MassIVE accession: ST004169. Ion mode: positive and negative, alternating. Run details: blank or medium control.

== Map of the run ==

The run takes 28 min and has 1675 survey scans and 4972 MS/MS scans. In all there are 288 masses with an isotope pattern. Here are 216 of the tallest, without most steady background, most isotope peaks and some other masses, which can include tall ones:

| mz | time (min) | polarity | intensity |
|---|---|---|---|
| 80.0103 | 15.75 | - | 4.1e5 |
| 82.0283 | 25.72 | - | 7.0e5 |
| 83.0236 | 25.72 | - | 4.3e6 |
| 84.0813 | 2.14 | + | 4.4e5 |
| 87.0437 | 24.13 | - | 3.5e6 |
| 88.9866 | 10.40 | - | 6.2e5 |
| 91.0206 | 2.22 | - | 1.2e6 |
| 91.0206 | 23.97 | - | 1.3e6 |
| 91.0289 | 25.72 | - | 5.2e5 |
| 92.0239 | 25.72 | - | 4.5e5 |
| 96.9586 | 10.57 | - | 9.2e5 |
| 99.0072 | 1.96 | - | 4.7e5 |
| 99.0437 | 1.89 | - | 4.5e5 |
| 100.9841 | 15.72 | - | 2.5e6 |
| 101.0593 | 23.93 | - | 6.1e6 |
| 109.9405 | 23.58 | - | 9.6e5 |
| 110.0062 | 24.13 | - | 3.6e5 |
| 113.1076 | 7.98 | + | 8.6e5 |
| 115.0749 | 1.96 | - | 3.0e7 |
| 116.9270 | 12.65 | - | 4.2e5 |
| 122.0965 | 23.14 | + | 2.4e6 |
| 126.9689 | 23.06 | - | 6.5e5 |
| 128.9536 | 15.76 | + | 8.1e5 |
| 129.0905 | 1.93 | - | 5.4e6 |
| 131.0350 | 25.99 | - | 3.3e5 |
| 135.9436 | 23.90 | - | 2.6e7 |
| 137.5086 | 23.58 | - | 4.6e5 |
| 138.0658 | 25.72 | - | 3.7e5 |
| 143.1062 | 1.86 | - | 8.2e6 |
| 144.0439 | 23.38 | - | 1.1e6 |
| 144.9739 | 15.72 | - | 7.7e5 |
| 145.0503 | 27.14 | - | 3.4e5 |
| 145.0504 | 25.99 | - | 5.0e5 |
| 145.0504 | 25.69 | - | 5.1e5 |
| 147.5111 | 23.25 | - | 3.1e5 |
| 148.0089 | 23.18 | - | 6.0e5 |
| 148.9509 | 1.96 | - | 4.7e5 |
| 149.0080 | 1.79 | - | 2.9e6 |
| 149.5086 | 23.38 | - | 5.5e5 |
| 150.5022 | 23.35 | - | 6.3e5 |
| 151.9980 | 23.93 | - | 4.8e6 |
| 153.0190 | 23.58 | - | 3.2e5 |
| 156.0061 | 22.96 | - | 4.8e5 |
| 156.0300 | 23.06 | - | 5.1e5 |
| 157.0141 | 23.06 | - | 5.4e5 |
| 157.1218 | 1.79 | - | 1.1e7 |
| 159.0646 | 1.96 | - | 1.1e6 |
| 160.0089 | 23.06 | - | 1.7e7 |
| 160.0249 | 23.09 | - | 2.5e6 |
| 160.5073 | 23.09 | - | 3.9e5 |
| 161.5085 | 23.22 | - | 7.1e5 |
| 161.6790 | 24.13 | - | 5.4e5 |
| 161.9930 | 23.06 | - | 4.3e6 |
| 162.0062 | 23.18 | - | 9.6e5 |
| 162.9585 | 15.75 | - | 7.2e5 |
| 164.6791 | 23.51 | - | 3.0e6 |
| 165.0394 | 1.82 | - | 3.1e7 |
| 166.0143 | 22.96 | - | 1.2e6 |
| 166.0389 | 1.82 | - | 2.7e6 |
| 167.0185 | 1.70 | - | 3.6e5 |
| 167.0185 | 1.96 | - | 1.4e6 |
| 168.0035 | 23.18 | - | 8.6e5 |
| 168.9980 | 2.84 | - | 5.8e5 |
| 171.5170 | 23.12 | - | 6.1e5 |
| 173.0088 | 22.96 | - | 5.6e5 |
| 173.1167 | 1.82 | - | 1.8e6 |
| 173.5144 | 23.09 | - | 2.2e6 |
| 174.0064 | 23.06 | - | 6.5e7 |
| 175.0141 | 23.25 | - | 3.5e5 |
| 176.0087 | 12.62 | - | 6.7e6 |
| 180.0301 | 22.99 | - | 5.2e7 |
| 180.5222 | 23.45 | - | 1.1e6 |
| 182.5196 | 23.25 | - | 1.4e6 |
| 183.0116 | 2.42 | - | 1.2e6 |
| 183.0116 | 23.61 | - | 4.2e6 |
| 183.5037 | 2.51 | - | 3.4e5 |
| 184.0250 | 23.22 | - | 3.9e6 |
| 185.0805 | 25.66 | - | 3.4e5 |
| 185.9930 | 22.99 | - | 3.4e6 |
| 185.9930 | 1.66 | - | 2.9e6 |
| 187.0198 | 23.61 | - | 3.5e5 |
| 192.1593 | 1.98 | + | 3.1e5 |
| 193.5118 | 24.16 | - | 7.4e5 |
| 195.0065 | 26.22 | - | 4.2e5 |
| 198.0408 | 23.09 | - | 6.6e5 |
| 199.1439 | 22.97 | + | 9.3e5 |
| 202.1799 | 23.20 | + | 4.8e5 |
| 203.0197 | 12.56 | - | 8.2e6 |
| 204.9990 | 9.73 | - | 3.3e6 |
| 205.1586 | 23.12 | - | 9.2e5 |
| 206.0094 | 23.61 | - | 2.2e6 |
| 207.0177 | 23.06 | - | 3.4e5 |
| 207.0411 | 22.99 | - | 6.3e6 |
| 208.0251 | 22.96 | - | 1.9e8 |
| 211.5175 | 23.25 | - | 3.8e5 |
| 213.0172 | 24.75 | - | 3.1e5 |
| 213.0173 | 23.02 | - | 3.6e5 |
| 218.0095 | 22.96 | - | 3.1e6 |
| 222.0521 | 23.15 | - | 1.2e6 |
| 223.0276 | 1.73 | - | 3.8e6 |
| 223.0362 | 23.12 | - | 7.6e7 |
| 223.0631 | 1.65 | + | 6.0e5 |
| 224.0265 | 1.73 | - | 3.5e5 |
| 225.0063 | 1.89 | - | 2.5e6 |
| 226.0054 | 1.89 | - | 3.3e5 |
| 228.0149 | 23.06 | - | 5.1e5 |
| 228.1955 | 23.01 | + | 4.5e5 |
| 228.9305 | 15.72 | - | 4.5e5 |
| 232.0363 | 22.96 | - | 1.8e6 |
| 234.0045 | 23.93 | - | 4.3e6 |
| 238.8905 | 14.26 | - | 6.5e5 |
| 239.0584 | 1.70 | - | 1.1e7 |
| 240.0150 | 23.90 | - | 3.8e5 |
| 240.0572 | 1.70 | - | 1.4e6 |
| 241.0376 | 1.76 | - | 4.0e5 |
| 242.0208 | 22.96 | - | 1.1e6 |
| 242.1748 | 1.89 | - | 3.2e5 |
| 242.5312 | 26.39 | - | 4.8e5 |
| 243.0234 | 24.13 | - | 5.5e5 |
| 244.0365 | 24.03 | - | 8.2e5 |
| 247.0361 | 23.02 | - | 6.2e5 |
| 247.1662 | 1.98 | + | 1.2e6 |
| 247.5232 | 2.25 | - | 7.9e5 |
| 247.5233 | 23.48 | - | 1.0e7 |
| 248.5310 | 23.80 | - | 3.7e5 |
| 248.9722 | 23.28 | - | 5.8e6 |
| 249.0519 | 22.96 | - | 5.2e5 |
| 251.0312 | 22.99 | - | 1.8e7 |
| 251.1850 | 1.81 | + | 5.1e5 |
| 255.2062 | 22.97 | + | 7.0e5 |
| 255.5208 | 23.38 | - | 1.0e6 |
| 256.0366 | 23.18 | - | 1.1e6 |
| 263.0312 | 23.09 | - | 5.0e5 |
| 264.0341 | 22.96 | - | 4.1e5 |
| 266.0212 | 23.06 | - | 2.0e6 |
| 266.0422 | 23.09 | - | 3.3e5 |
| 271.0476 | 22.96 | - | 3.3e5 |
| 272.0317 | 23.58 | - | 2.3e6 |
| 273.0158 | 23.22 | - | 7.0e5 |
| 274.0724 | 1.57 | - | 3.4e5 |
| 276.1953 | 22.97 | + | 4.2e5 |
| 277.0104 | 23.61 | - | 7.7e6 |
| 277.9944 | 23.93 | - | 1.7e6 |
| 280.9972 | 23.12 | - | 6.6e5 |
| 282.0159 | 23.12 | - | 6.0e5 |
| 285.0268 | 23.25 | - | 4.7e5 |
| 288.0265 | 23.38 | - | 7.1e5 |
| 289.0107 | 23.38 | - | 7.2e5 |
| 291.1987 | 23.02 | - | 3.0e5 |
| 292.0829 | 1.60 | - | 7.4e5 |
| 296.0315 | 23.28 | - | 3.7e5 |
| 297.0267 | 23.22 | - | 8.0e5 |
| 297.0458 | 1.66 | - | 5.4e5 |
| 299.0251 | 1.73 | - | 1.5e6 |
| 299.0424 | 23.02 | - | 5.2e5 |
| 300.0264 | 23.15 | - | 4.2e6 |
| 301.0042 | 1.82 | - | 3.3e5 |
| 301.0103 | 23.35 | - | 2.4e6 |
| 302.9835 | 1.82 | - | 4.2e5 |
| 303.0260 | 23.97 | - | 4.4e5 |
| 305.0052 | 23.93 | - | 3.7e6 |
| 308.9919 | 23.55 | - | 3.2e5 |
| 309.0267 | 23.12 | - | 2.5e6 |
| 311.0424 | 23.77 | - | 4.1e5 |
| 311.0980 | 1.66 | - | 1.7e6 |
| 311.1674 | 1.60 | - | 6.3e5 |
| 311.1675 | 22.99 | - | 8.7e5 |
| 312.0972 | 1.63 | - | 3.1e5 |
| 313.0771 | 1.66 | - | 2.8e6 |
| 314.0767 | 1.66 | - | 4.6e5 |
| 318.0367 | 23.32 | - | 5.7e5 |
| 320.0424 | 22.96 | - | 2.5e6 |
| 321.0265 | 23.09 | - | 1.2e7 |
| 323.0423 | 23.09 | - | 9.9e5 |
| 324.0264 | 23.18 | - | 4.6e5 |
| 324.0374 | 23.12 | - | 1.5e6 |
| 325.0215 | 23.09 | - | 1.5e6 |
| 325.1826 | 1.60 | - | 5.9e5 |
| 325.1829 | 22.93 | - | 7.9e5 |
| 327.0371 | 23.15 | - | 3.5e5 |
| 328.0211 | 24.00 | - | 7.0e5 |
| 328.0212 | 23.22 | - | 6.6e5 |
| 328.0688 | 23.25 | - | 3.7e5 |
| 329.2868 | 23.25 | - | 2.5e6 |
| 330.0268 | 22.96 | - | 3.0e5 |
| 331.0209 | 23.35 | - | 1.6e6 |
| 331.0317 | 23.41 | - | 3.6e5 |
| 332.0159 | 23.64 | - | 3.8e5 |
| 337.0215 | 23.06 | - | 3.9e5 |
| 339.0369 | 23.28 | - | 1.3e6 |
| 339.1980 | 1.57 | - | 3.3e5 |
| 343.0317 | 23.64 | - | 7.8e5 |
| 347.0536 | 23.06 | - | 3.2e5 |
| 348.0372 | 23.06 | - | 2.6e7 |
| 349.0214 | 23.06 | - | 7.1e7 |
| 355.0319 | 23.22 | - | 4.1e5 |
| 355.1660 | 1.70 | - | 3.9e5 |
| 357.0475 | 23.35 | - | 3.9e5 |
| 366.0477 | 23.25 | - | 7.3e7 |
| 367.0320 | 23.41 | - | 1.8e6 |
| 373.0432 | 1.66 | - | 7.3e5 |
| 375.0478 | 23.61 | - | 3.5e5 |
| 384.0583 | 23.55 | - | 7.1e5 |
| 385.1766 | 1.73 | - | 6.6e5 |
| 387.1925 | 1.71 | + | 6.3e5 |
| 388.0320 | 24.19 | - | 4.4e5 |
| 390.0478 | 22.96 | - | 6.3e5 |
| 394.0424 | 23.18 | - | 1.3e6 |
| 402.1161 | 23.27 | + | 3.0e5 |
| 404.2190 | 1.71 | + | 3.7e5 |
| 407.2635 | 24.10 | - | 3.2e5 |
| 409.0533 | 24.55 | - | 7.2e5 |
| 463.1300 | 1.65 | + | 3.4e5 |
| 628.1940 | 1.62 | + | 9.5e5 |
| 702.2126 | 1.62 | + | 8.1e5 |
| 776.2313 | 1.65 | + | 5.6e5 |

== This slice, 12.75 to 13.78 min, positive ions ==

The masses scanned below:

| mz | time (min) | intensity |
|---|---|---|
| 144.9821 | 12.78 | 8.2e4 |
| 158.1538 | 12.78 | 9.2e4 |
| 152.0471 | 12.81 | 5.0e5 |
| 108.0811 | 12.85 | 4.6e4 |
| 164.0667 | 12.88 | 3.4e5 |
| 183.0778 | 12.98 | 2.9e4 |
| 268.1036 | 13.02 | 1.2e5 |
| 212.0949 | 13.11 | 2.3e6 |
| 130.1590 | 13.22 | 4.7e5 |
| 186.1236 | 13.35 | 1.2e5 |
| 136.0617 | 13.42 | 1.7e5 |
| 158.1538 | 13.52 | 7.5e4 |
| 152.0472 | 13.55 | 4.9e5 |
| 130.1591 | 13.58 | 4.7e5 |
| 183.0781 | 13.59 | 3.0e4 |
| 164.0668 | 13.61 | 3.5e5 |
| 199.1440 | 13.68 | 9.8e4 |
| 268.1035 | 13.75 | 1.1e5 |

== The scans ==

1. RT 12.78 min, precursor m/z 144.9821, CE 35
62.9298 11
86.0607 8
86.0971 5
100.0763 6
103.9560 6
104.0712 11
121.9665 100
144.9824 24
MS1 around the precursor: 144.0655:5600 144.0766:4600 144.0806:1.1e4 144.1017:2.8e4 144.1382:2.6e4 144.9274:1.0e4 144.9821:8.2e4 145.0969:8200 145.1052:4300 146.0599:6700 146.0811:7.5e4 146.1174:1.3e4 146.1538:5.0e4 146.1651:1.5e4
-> Reads as inorganic or metal-containing ion.

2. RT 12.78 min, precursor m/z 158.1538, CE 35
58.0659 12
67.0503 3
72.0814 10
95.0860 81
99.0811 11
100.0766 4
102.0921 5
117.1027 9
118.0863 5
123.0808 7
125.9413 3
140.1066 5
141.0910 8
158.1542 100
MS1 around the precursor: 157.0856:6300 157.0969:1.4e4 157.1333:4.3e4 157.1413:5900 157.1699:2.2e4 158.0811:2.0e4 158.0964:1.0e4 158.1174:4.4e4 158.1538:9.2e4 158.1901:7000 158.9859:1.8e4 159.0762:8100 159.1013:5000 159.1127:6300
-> Peaks explained: 99.0811 C6H11O+, 95.0860 C7H11+, 72.0814 C4H10N+, 58.0659 C3H8N+. Likely formula C9H19NO ([M+H]+, ion C9H20NO+).

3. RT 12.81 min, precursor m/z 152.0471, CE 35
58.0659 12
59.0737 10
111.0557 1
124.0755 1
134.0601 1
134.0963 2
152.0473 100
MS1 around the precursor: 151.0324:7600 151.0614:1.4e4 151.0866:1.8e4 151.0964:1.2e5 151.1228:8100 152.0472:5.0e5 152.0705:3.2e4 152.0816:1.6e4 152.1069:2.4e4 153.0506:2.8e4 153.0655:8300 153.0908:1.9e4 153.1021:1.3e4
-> Tentatively Caprolactam, OC1=NCCCCC1 (C6H11NO, [M+K]+). This ion alone may not settle the call.

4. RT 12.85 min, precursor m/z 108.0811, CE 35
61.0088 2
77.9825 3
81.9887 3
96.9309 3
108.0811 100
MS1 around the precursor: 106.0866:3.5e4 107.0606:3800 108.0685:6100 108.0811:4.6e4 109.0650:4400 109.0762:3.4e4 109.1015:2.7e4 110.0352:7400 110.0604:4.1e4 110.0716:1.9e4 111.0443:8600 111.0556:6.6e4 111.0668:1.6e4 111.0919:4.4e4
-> Ion formula probably C7H10N+.

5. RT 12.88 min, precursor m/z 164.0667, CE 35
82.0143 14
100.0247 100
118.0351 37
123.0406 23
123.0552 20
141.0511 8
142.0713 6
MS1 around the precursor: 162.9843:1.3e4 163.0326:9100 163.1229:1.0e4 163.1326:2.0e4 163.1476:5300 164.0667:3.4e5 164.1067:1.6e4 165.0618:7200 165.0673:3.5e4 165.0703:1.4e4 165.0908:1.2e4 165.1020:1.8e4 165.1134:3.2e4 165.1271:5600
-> Reads as magnesium adduct ion (MgC6H10N3O+).

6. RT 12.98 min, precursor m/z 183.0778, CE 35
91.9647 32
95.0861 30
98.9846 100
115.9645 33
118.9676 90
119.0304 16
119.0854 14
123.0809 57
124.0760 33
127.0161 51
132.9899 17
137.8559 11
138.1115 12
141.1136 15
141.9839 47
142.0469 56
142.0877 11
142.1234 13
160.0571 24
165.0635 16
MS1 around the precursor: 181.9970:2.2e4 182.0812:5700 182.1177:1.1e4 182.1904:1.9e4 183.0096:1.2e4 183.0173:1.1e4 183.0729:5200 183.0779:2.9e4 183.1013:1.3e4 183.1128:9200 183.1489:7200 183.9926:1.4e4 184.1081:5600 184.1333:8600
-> Assigned product ions: 127.0161 C2H8O4P+, 98.9846 H4O4P+. [M+H]+ of C6H15O4P; a weak lead is Triethyl phosphate, CCOP(=O)(OCC)OCC or something close to it. Much of the strong signal is not assigned to this ion. The spectrum may be mixed.

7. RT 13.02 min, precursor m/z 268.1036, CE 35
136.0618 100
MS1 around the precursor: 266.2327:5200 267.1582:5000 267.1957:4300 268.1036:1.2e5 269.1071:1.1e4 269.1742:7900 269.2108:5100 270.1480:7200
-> Ion formula C10H14N5O4+; adduct and structure open. This scan alone may not settle the call.
Chance of each structure for C10H13N5O4 [M+H]+:
  Adenosine, Nc1ncnc2c1ncn2C1OC(CO)C(O)C1O: 12%
  2-(hydroxymethyl)-5-(2-imino-1H-purin-9-yl)oxolane-3,4-diol, N=c1nc2c(c[nH]1)ncn2C1OC(CO)C(O)C1O: 4%
  2-(hydroxymethyl)-5-(6-imino-7H-purin-1-yl)oxolane-3,4-diol, N=c1c2[nH]cnc2ncn1C1OC(CO)C(O)C1O: 3%
  none of these: 81%

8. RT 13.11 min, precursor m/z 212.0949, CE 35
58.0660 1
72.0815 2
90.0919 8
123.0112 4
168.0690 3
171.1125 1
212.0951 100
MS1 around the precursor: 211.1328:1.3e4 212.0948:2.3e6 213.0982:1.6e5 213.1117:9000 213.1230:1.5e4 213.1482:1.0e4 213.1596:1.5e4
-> Ion formula C7H18NO4S+; adduct and structure open. Likely class: Organic sulfonic acids and derivatives.

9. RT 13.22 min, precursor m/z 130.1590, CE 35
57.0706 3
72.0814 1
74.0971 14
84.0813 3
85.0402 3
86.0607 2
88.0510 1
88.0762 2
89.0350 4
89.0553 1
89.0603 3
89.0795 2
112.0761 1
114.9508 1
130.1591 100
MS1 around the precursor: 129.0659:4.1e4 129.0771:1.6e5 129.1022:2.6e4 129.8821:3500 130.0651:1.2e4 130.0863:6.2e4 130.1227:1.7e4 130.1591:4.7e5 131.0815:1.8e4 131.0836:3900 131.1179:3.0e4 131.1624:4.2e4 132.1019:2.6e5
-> Fragment formulas: 74.0971 C4H12N+, 72.0814 C4H10N+, 57.0706 C4H9+. Ion formula C8H20N+; adduct and structure open.

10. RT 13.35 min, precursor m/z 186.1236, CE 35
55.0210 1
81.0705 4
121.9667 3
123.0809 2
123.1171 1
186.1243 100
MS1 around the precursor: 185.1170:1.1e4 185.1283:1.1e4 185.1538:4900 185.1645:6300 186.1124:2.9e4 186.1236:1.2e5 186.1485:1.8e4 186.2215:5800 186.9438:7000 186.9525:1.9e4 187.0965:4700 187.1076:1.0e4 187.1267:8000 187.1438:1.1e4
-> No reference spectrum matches. Formula: undetermined. By mass alone: 123.1171 C9H15+, 81.0705 C6H9+.

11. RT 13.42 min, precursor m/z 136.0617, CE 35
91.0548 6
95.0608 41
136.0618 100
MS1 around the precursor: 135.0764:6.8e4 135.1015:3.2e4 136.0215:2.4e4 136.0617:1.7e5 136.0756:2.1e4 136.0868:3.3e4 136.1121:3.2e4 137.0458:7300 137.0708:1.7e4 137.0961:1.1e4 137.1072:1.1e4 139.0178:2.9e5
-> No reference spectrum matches. Formula: undetermined. By mass alone: 95.0608 C5H7N2+, 91.0548 C7H7+.

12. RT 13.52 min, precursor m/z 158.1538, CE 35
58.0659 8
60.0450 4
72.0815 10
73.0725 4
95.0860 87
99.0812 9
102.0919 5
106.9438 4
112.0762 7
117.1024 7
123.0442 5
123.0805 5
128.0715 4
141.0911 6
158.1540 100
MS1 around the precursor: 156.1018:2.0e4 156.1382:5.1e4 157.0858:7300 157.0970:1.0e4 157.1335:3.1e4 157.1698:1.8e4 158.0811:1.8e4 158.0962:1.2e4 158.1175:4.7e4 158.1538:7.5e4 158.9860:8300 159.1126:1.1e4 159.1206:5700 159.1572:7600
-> Peaks explained: 102.0919 C5H12NO+, 99.0812 C6H11O+, 95.0860 C7H11+, 72.0815 C4H10N+, 60.0450 C2H6NO+, 58.0659 C3H8N+. Likely formula C9H19NO ([M+H]+, ion C9H20NO+). The spectrum may be mixed.

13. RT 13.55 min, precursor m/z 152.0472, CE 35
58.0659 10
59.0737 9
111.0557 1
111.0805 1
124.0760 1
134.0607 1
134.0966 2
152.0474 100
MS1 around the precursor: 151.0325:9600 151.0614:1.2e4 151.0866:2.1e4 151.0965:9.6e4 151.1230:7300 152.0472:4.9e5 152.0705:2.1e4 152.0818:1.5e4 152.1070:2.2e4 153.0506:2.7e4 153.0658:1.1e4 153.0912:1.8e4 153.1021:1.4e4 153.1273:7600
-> Tentatively Caprolactam, OC1=NCCCCC1 (C6H11NO, [M+K]+). This ion alone may not settle the call.

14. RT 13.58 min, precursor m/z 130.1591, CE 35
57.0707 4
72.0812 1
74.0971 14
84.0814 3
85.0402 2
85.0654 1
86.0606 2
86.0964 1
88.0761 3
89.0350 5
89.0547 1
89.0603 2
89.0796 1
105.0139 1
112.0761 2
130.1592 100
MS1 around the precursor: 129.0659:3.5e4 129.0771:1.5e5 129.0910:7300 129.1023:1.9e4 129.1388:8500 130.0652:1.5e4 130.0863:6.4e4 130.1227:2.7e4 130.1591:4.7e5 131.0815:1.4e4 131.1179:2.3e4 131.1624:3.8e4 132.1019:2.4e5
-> Fragment formulas: 86.0964 C5H12N+, 74.0971 C4H12N+, 72.0812 C4H10N+, 57.0707 C4H9+. Ion formula C8H20N+; adduct and structure open.

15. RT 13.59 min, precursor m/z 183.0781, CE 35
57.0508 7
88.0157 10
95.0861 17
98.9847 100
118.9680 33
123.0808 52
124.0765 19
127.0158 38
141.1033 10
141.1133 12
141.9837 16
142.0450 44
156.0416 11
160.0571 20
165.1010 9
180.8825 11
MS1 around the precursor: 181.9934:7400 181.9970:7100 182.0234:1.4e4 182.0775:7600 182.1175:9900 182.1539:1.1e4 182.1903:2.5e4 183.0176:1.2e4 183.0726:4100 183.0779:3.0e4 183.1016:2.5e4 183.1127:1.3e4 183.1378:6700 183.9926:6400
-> [M+H]+ of C6H15O4P; a weak lead is Triethyl phosphate, CCOP(=O)(OCC)OCC or something close to it. Much of the strong signal is not assigned to this ion. The spectrum may be mixed.

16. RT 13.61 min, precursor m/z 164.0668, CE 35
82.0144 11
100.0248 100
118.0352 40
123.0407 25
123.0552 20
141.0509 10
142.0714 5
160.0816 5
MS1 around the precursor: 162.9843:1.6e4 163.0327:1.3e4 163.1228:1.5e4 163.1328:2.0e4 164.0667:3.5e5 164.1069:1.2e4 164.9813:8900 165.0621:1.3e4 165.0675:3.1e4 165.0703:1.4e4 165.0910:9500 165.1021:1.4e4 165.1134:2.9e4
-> Reads as magnesium adduct ion (MgC6H10N3O+).

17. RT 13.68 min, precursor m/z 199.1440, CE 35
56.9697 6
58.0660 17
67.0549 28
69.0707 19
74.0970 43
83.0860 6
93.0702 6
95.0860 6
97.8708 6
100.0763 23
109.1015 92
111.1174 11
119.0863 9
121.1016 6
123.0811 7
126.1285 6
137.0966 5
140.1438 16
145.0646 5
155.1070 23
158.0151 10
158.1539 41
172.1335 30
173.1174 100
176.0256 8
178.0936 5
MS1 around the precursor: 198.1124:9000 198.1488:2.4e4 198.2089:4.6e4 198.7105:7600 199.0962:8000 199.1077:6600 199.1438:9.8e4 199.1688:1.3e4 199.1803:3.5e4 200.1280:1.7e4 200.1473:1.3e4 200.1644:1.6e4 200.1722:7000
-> Ion formula C10H19N2O2+; adduct and structure open.

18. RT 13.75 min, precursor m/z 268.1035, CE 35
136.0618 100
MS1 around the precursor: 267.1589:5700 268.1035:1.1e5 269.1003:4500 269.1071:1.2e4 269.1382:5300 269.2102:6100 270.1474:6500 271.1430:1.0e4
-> Ion formula probably C10H14N5O4+. This scan alone may not settle the call.
Chance of each structure for C10H13N5O4 [M+H]+:
  Adenosine, Nc1ncnc2c1ncn2C1OC(CO)C(O)C1O: 12%
  2-(hydroxymethyl)-5-(2-imino-1H-purin-9-yl)oxolane-3,4-diol, N=c1nc2c(c[nH]1)ncn2C1OC(CO)C(O)C1O: 3%
  none of these: 85%

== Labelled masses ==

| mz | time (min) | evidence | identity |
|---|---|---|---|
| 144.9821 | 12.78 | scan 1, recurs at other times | probably an inorganic or metal-containing ion (perhaps background, or a peak's tail) |
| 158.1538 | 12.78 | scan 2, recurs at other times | probably C9H19NO [M+H]+ (perhaps background, or a peak's tail) |
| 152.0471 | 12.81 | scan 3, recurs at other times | tentatively Caprolactam, C6H11NO [M+K]+, usually a lab contaminant (perhaps background, or a peak's tail) |
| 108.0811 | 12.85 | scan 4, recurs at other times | tentatively C7H10N+ (perhaps background, or a peak's tail) |
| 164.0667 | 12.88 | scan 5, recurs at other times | probably a magnesium adduct ion (perhaps background, or a peak's tail) |
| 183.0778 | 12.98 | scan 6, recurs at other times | tentatively Triethyl phosphate or an isomer, C6H15O4P [M+H]+ (the spectrum may be mixed), usually a lab contaminant (perhaps background, or a peak's tail) |
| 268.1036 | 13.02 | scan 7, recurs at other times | probably C10H14N5O4+ (perhaps background, or a peak's tail) |
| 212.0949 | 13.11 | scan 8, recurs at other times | C7H18NO4S+ (perhaps background, or a peak's tail) |
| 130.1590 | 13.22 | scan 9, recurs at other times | probably C8H20N+ (perhaps background, or a peak's tail) |
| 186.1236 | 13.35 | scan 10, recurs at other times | unknown (perhaps background, or a peak's tail) |
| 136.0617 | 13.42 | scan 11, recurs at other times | unknown (perhaps background, or a peak's tail) |
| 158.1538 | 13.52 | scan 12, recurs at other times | probably C9H19NO [M+H]+ (the spectrum may be mixed) (perhaps background, or a peak's tail) |
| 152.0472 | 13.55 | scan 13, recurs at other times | tentatively Caprolactam, C6H11NO [M+K]+, usually a lab contaminant (perhaps background, or a peak's tail) |
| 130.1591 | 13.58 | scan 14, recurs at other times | probably C8H20N+ (perhaps background, or a peak's tail) |
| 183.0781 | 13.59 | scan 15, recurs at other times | tentatively Triethyl phosphate or an isomer, C6H15O4P [M+H]+ (the spectrum may be mixed), usually a lab contaminant (perhaps background, or a peak's tail) |
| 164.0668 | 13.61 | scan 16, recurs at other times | probably a magnesium adduct ion (perhaps background, or a peak's tail) |
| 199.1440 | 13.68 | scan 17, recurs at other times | C10H19N2O2+ (perhaps background, or a peak's tail) |
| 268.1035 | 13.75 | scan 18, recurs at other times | tentatively C10H14N5O4+ (perhaps background, or a peak's tail) |